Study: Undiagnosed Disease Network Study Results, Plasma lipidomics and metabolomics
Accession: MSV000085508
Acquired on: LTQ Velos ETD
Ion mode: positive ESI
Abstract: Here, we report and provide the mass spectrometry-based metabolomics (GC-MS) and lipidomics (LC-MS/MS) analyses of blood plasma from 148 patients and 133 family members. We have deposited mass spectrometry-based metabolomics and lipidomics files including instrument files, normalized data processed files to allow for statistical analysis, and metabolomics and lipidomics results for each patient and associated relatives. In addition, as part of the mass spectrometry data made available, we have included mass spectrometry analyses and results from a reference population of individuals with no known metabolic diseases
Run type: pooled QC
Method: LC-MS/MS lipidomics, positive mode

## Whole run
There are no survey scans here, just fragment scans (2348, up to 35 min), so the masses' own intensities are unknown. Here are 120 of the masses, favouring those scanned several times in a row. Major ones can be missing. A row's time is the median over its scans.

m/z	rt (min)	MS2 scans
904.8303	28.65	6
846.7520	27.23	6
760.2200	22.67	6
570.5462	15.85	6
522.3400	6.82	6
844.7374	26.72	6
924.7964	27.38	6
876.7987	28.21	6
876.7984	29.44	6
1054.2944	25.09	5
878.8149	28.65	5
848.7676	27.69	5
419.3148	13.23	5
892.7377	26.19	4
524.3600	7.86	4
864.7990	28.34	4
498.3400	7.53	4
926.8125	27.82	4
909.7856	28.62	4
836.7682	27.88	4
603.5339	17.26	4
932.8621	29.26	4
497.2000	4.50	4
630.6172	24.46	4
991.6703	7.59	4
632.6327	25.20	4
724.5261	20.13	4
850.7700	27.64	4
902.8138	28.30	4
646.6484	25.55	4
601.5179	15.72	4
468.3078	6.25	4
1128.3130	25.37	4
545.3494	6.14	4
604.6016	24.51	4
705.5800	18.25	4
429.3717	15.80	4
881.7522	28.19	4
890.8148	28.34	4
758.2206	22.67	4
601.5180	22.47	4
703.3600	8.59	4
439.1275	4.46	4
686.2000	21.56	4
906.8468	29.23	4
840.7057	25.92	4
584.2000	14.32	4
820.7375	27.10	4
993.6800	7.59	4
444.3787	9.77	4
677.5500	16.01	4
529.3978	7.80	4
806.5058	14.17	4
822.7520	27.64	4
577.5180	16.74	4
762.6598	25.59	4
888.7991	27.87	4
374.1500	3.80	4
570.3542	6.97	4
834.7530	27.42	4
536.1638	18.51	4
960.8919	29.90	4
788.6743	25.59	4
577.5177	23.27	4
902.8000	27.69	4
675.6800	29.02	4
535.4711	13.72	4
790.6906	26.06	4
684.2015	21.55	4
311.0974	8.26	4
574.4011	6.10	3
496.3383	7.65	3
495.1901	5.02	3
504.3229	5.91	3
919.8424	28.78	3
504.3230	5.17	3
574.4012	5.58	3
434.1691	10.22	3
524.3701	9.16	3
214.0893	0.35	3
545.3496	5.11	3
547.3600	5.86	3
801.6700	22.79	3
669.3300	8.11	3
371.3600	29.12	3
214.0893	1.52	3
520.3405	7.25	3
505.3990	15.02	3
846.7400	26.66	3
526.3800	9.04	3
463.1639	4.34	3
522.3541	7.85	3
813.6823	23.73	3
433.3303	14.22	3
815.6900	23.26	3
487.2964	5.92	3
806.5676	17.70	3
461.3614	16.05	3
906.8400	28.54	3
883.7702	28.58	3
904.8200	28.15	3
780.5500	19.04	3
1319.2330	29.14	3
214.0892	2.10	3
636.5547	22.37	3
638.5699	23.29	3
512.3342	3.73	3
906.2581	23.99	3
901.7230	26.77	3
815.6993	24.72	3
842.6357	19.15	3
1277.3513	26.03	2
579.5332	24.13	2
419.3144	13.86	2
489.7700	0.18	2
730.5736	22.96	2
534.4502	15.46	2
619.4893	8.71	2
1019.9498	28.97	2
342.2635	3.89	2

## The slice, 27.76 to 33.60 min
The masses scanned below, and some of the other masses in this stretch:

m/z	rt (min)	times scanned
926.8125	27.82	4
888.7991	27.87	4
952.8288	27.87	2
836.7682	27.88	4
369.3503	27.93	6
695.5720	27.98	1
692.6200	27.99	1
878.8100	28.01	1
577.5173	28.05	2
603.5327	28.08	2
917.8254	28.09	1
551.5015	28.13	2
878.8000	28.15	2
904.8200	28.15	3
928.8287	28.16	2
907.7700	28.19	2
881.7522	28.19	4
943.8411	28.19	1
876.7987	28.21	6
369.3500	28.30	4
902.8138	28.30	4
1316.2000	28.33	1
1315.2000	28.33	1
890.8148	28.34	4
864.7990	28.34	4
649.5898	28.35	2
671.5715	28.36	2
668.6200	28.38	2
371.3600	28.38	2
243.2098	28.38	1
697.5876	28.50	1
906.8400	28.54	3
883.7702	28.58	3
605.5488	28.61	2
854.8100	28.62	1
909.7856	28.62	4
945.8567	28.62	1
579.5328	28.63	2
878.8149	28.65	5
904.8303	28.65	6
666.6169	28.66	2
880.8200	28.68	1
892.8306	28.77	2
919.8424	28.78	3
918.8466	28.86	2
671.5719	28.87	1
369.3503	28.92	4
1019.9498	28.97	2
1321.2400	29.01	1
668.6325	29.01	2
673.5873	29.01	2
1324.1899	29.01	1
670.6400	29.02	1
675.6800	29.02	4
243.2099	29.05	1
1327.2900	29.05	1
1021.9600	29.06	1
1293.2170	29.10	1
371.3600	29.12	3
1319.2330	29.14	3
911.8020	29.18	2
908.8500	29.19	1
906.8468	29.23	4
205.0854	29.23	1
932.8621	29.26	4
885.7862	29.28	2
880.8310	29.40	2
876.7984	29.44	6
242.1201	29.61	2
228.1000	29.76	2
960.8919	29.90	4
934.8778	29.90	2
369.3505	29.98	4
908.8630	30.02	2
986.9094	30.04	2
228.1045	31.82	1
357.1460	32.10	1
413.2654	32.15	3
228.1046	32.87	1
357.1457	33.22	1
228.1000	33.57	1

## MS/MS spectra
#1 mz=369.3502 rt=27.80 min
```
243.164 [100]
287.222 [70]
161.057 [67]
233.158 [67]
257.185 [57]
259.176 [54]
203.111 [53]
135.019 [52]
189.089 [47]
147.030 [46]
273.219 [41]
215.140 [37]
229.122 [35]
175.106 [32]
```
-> Ion formula C27H45+; adduct and structure open. This scan alone may not settle the call. Some main peaks are unassigned, so the spectrum may be mixed.

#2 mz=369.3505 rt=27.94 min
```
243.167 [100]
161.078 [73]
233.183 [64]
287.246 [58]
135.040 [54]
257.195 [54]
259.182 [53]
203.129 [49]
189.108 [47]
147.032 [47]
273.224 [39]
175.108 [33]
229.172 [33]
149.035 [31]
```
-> Ion formula C27H45+; adduct and structure open. This scan alone may not settle the call. Some main peaks are unassigned, so the spectrum may be mixed.

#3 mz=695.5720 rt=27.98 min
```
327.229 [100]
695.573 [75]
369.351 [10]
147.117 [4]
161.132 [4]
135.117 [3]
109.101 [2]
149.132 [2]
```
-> Probably CE 20:4, C47H76O2, as [M+Na]+. Confidence 0.80.
Fragment ions: 147.117: C11H15+ | 161.132: C12H17+ | 327.229: C20H32NaO2+ | 369.351: C27H45+ | 695.573: C47H76NaO2+ precursor

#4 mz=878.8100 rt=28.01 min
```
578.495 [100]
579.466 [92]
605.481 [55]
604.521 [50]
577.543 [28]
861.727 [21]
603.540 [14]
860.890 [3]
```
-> Ion formula probably C55H106NO6+. The selected precursor is its M+2 isotope peak.

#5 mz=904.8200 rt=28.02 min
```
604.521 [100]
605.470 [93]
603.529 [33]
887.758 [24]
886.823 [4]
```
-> Ion formula probably C57H108NO6+. The selected precursor is its M+2 isotope peak.

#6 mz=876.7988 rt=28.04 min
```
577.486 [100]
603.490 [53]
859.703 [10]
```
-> Ion formula probably C55H106NO6+. This scan alone may not settle the call.

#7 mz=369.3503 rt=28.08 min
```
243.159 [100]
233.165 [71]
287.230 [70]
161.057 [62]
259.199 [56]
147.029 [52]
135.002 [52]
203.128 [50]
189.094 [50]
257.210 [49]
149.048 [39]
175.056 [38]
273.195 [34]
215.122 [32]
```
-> Ion formula C27H45+; adduct and structure open. This scan alone may not settle the call. Some main peaks are unassigned, so the spectrum may be mixed.

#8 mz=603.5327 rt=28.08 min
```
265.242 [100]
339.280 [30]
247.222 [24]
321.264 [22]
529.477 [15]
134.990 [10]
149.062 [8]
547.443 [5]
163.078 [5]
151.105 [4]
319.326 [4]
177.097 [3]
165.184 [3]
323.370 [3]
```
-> Ion formula C39H71O4+; adduct and structure open. This scan alone may not settle the call. Some main peaks are unassigned, so the spectrum may be mixed.

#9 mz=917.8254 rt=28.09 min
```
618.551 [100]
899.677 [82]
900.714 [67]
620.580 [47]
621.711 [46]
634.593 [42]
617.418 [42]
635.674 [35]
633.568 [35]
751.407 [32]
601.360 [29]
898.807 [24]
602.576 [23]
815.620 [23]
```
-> Ion formula probably C57H109N2O6+. This scan alone may not settle the call.

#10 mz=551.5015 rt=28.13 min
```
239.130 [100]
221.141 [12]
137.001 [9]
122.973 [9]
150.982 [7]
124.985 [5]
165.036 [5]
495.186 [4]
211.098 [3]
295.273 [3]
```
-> Ion formula C35H67O4+; adduct and structure open. This scan alone may not settle the call.

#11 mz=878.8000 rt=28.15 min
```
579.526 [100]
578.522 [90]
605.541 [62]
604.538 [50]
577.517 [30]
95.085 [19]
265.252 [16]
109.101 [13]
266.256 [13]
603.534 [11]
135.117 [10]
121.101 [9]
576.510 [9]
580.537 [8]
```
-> Low-mass fragments fit 135.117 C10H15+, 121.101 C9H13+, 109.101 C8H13+, 95.085 C7H11+. No confident formula. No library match.

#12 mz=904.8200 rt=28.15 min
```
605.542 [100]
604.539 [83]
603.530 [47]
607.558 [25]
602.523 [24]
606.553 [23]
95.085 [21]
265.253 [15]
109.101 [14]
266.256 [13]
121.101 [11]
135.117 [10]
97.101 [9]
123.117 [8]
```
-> Ion formula probably C57H108NO6+. The selected precursor is its M+2 isotope peak.

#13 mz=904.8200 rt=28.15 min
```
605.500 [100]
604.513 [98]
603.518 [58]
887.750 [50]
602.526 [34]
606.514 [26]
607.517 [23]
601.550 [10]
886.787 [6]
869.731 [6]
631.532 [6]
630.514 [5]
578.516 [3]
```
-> Ion formula probably C57H108NO6+. The selected precursor is its M+2 isotope peak.

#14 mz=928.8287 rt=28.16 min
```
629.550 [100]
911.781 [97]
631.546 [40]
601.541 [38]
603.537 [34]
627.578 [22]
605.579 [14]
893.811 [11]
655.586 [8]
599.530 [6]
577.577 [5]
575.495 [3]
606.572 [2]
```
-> Ion formula C59H110NO6+; adduct and structure open.

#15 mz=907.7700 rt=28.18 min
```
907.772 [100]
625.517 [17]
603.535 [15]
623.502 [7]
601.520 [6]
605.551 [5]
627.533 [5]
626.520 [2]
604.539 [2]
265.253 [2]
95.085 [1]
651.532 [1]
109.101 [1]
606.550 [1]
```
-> Ion C57H104NaO6+, likely [M+Na]+ of C57H104O6; structure open. Confidence 0.98. Likely class: Glycerolipids.
Fragment ions: 95.085: C7H11+ | 109.101: C8H13+ | 265.253: C18H33O+ | 601.520: C39H69O4+ | 603.535: C39H71O4+ | 605.551: C39H73O4+ | 623.502: C39H68NaO4+ | 651.532: C41H72NaO4+ | 907.772: C57H104NaO6+ precursor

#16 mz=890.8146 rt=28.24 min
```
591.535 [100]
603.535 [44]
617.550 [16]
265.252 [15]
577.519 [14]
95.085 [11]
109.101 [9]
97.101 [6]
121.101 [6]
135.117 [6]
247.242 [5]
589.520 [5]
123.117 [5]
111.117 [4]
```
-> Lipid: TG 53:2 (C56H104O6, [M+NH4]+). Sum composition; the individual chains are not resolved.
Fragment ions: 95.085: C7H11+ | 97.101: C7H13+ | 109.101: C8H13+ | 121.101: C9H13+ | 123.117: C9H15+ | 135.117: C10H15+ | 247.242: C18H31+ | 265.252: C18H33O+ | 577.519: C37H69O4+ | 589.520: C38H69O4+ | 591.535: C38H71O4+ | 603.535: C39H71O4+ | 617.550: C40H73O4+

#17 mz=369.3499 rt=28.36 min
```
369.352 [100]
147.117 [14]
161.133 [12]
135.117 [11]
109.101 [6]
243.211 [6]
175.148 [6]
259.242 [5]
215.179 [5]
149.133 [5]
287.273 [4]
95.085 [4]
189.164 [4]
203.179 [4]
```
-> Ion formula C27H45+; adduct and structure open. Confidence 1.00. Likely class: Steroids and steroid derivatives.
Fragment ions: 95.085: C7H11+ | 109.101: C8H13+ | 135.117: C10H15+ | 147.117: C11H15+ | 149.133: C11H17+ | 161.133: C12H17+ | 175.148: C13H19+ | 189.164: C14H21+ | 203.179: C15H23+ | 215.179: C16H23+ | 243.211: C18H27+ | 259.242: C19H31+ | 287.273: C21H35+ (C6H10 lost) | 369.352: C27H45+ precursor

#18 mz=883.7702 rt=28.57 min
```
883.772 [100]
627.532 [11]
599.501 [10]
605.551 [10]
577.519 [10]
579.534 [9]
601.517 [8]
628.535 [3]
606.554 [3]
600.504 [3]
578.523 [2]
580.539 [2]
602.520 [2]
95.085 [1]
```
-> Ion C55H104NaO6+, likely [M+Na]+ of C55H104O6; structure open. Confidence 0.99. Likely class: Glycerolipids.
Fragment ions: 95.085: C7H11+ | 577.519: C37H69O4+ | 579.534: C37H71O4+ | 599.501: C37H68NaO4+ | 605.551: C39H73O4+ | 627.532: C39H72NaO4+ | 883.772: C55H104NaO6+ precursor

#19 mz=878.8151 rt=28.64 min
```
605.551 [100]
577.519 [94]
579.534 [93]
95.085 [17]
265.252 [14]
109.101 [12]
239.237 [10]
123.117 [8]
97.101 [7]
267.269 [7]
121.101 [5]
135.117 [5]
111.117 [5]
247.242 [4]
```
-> Appears at about the same time as scan 18, and together they fit one molecule, C55H104O6, as [M+Na]+ there and [M+NH4]+ here. [M+NH4]+ of TG 52:1, C55H104O6 (rule-based lipid annotation).
Fragment ions: 95.085: C7H11+ | 97.101: C7H13+ | 109.101: C8H13+ | 111.117: C8H15+ | 121.101: C9H13+ | 123.117: C9H15+ | 135.117: C10H15+ | 239.237: C16H31O+ | 247.242: C18H31+ | 265.252: C18H33O+ | 267.269: C18H35O+ | 577.519: C37H69O4+ | 579.534: C37H71O4+ | 605.551: C39H73O4+

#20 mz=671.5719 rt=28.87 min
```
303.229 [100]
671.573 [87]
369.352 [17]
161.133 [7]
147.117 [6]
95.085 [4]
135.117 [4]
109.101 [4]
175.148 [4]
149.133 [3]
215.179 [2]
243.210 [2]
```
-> Level 3: C45H76O2 | [M+Na]+ | CE 18:2 or isomer. Compound class: cholesteryl ester.
Fragment ions: 161.133: C12H17+ | 303.229: C18H32NaO2+ | 369.352: C27H45+ | 671.573: C45H76NaO2+ precursor

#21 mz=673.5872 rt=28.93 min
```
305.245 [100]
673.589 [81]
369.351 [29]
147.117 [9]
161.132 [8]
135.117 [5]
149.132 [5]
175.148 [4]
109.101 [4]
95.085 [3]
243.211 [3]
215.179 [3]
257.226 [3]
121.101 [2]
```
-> Ion C45H78NaO2+, likely [M+Na]+ of C45H78O2; structure open. Confidence 0.97. Likely class: Steroids and steroid derivatives.
Fragment ions: 109.101: C8H13+ | 135.117: C10H15+ | 147.117: C11H15+ | 149.132: C11H17+ | 161.132: C12H17+ | 175.148: C13H19+ | 305.245: C18H34NaO2+ | 369.351: C27H45+ | 673.589: C45H78NaO2+ precursor

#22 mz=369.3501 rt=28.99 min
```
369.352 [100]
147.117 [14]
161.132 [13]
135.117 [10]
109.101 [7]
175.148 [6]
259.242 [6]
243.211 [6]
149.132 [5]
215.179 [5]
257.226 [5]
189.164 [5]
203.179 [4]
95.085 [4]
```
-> Ion formula C27H45+; adduct and structure open. Confidence 1.00. Likely class: Steroids and steroid derivatives.
Fragment ions: 95.085: C7H11+ | 109.101: C8H13+ | 135.117: C10H15+ | 147.117: C11H15+ | 149.132: C11H17+ | 161.132: C12H17+ | 175.148: C13H19+ | 189.164: C14H21+ | 203.179: C15H23+ | 215.179: C16H23+ | 243.211: C18H27+ | 257.226: C19H29+ | 259.242: C19H31+ | 369.352: C27H45+ precursor

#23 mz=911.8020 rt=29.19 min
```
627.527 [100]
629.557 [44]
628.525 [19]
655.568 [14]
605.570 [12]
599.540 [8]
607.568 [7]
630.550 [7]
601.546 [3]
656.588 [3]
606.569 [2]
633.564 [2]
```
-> Ion formula C57H108NaO6+; adduct and structure open. This scan alone may not settle the call.

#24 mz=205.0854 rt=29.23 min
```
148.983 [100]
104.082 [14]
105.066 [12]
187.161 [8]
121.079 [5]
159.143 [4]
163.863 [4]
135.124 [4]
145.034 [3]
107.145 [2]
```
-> Ion formula probably C12H13O3+. This scan alone may not settle the call. Some main peaks are unassigned, so the spectrum may be mixed.

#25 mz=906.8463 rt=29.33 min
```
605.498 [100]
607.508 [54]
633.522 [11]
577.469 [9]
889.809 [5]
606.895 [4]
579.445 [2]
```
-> Ion formula probably C57H112NO6+. Some main peaks are unassigned, so the spectrum may be mixed.

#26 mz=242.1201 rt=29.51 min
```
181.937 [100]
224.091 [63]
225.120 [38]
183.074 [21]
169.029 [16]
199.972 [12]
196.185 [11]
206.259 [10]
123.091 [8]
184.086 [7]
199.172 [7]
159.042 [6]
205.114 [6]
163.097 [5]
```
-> No confident formula. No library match.

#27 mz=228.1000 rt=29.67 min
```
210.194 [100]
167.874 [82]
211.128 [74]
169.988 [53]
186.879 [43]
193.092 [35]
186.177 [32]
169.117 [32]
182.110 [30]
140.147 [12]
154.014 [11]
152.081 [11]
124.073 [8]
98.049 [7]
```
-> Low-mass fragments fit 154.014 C6H4NO4+. No confident formula. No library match.

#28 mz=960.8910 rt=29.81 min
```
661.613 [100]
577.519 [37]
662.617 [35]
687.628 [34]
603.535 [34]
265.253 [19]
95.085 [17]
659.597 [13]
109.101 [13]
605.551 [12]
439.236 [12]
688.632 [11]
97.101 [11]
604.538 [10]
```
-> Lipid: TG 58:2 (C61H114O6, [M+NH4]+).
Fragment ions: 95.085: C7H11+ | 97.101: C7H13+ | 109.101: C8H13+ | 265.253: C18H33O+ | 577.519: C37H69O4+ | 603.535: C39H71O4+ | 605.551: C39H73O4+ | 659.597: C43H79O4+ | 661.613: C43H81O4+ | 687.628: C45H83O4+

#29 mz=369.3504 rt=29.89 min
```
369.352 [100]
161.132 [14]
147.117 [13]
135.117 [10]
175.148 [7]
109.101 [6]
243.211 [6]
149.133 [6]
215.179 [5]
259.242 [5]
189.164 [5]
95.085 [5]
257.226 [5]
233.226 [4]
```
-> Ion formula C27H45+; adduct and structure open. Confidence 1.00. Likely class: Steroids and steroid derivatives.
Fragment ions: 95.085: C7H11+ | 109.101: C8H13+ | 135.117: C10H15+ | 147.117: C11H15+ | 149.133: C11H17+ | 161.132: C12H17+ | 175.148: C13H19+ | 189.164: C14H21+ | 215.179: C16H23+ | 233.226: C17H29+ | 243.211: C18H27+ | 257.226: C19H29+ | 259.242: C19H31+ | 369.352: C27H45+ precursor

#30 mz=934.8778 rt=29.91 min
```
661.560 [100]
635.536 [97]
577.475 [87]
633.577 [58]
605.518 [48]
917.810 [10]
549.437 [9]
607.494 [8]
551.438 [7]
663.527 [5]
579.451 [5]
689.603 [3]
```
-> Ion formula probably C59H116NO6+. Some main peaks are unassigned, so the spectrum may be mixed.

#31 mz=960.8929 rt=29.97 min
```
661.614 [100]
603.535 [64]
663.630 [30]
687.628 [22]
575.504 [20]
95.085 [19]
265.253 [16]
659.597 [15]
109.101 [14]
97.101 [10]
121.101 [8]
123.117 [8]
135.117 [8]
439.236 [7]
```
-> triacylglycerol; TG 58:2; C61H114O6; [M+NH4]+. Only the total of carbons and double bonds is known.
Fragment ions: 95.085: C7H11+ | 97.101: C7H13+ | 109.101: C8H13+ | 121.101: C9H13+ | 123.117: C9H15+ | 135.117: C10H15+ | 265.253: C18H33O+ | 575.504: C37H67O4+ | 603.535: C39H71O4+ | 659.597: C43H79O4+ | 661.614: C43H81O4+ | 663.630: C43H83O4+ | 687.628: C45H83O4+

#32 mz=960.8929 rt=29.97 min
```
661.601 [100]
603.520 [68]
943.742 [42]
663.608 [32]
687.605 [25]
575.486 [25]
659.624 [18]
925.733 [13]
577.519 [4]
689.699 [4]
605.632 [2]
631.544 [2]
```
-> Ion formula C61H118NO6+; adduct and structure open. Confidence 0.91.
Fragment ions: 577.519: C37H69O4+ | 603.520: C38H69NO4+• | 661.601: C42H79NO4+•

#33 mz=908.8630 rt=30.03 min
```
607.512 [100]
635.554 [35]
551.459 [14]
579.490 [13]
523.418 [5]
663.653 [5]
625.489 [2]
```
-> Ion formula C57H114NO6+; adduct and structure open. Some main peaks are unassigned, so the spectrum may be mixed.

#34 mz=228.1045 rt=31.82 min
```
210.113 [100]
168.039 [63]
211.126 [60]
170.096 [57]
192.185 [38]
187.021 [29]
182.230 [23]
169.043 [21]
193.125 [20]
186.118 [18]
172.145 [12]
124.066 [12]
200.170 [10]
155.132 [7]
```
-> No confident formula. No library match.

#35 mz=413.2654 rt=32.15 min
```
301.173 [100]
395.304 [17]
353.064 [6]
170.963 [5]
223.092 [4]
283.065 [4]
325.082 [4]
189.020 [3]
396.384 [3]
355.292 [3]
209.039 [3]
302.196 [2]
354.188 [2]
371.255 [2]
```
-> Ion formula probably C24H38NaO4+.

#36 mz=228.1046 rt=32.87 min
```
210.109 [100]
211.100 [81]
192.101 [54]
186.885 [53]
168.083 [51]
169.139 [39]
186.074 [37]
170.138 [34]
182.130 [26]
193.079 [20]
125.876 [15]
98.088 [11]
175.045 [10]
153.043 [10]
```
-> Losses from the precursor: C2H4O2 to 168.083. No confident formula. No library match.

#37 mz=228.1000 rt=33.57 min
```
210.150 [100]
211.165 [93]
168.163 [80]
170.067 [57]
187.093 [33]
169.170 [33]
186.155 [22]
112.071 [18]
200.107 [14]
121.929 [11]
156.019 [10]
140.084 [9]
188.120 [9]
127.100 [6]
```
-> Losses from the precursor: CO to 200.107. No confident formula. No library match.

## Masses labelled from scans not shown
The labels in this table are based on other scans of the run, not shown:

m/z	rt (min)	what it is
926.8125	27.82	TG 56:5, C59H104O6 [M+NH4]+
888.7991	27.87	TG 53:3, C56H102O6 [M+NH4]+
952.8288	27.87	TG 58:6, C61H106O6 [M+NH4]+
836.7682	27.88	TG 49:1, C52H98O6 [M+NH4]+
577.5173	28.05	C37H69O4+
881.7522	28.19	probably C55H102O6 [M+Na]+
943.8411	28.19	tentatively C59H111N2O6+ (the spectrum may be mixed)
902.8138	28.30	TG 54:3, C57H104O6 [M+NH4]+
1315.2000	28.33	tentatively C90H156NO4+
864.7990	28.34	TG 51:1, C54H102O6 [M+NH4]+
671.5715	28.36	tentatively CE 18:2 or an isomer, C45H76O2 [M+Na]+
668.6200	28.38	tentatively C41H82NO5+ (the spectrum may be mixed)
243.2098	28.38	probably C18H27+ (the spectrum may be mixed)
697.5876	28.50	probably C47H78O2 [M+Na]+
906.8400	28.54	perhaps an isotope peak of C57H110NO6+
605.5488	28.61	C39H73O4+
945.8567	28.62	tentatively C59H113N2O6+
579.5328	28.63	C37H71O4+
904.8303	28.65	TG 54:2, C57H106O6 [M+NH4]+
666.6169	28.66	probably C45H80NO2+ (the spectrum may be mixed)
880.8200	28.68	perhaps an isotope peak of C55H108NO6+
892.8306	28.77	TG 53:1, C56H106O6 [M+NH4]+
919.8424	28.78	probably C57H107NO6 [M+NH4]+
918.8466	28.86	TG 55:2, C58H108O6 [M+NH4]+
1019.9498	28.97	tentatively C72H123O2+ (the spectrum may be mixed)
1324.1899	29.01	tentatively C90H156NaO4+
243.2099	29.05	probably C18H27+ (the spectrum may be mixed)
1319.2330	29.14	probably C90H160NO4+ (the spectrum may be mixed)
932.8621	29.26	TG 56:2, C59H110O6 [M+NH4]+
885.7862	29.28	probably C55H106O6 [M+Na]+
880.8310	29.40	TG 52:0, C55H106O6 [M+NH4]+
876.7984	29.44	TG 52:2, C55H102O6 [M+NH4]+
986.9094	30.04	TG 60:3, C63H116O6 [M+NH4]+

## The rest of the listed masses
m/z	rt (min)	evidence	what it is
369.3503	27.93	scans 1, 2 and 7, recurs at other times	probably C27H45+ (the spectrum may be mixed) (perhaps background, or a peak's tail)
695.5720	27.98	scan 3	likely CE 20:4, C47H76O2 [M+Na]+
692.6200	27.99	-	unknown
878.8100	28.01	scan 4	perhaps an isotope peak of C55H106NO6+
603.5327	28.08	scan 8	probably C39H71O4+ (the spectrum may be mixed)
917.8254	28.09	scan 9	tentatively C57H109N2O6+
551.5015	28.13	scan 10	probably C35H67O4+
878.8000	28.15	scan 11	unknown
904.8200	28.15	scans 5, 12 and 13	perhaps an isotope peak of C57H108NO6+
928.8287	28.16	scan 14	probably C59H110NO6+
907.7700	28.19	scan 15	probably C57H104O6 [M+Na]+
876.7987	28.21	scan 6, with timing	probably [M+NH4]+ of the molecule that gives 881.7522 (C55H102O6)
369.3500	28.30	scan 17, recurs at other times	C27H45+ (perhaps background, or a peak's tail)
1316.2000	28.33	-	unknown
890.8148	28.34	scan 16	TG 53:2, C56H104O6 [M+NH4]+
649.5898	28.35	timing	probably [M+H]+ of the molecule that gives 671.5715 (tentatively CE 18:2 or an isomer)
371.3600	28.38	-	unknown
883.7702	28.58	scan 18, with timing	probably [M+Na]+ of the molecule that gives 878.8149 (TG 52:1)
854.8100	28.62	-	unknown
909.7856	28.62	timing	probably [M+Na]+ of the molecule that gives 904.8303 (TG 54:2)
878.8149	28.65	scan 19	TG 52:1, C55H104O6 [M+NH4]+
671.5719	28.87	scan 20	tentatively CE 18:2 or an isomer, C45H76O2 [M+Na]+
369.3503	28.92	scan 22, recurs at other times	C27H45+ (perhaps background, or a peak's tail)
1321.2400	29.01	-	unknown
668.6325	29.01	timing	probably [M+NH4]+ of the molecule that gives 673.5873 (C45H78O2)
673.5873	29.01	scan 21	probably C45H78O2 [M+Na]+
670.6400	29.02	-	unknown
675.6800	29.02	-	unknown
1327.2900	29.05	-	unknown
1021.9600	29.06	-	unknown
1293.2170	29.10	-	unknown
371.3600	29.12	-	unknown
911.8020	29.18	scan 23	probably C57H108NaO6+
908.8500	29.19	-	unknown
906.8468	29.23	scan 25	tentatively C57H112NO6+ (the spectrum may be mixed)
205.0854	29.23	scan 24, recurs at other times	tentatively C12H13O3+ (the spectrum may be mixed) (perhaps background, or a peak's tail)
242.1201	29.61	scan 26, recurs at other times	unknown (perhaps background, or a peak's tail)
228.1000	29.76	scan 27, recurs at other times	unknown (perhaps background, or a peak's tail)
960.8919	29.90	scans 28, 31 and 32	TG 58:2, C61H114O6 [M+NH4]+
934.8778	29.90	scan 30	tentatively C59H116NO6+ (the spectrum may be mixed)
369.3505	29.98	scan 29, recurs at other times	C27H45+ (perhaps background, or a peak's tail)
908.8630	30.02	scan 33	probably C57H114NO6+ (the spectrum may be mixed)
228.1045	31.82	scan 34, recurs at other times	unknown (perhaps background, or a peak's tail)
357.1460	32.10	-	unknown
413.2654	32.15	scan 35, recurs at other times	tentatively C24H38NaO4+ (perhaps background, or a peak's tail)
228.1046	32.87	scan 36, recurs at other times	unknown (perhaps background, or a peak's tail)
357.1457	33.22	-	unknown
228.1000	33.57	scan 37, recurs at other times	unknown (perhaps background, or a peak's tail)

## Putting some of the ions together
- At 28.19 min, 2 masses probably come from one molecule, C55H102O6: 881.7522 [M+Na]+ and 876.7987 [M+NH4]+.
- At 28.36 min, 2 masses probably come from one molecule, tentatively CE 18:2 or an isomer (C45H76O2): 671.5715 [M+Na]+ and 649.5898 [M+H]+.
- At 28.65 min, 2 masses probably come from one molecule, TG 52:1 (C55H104O6): 878.8149 [M+NH4]+ and 883.7702 [M+Na]+.
- At 28.65 min, 2 masses probably come from one molecule, TG 54:2 (C57H106O6): 904.8303 [M+NH4]+ and 909.7856 [M+Na]+.
- At 29.01 min, 2 masses probably come from one molecule, C45H78O2: 673.5873 [M+Na]+ and 668.6325 [M+NH4]+.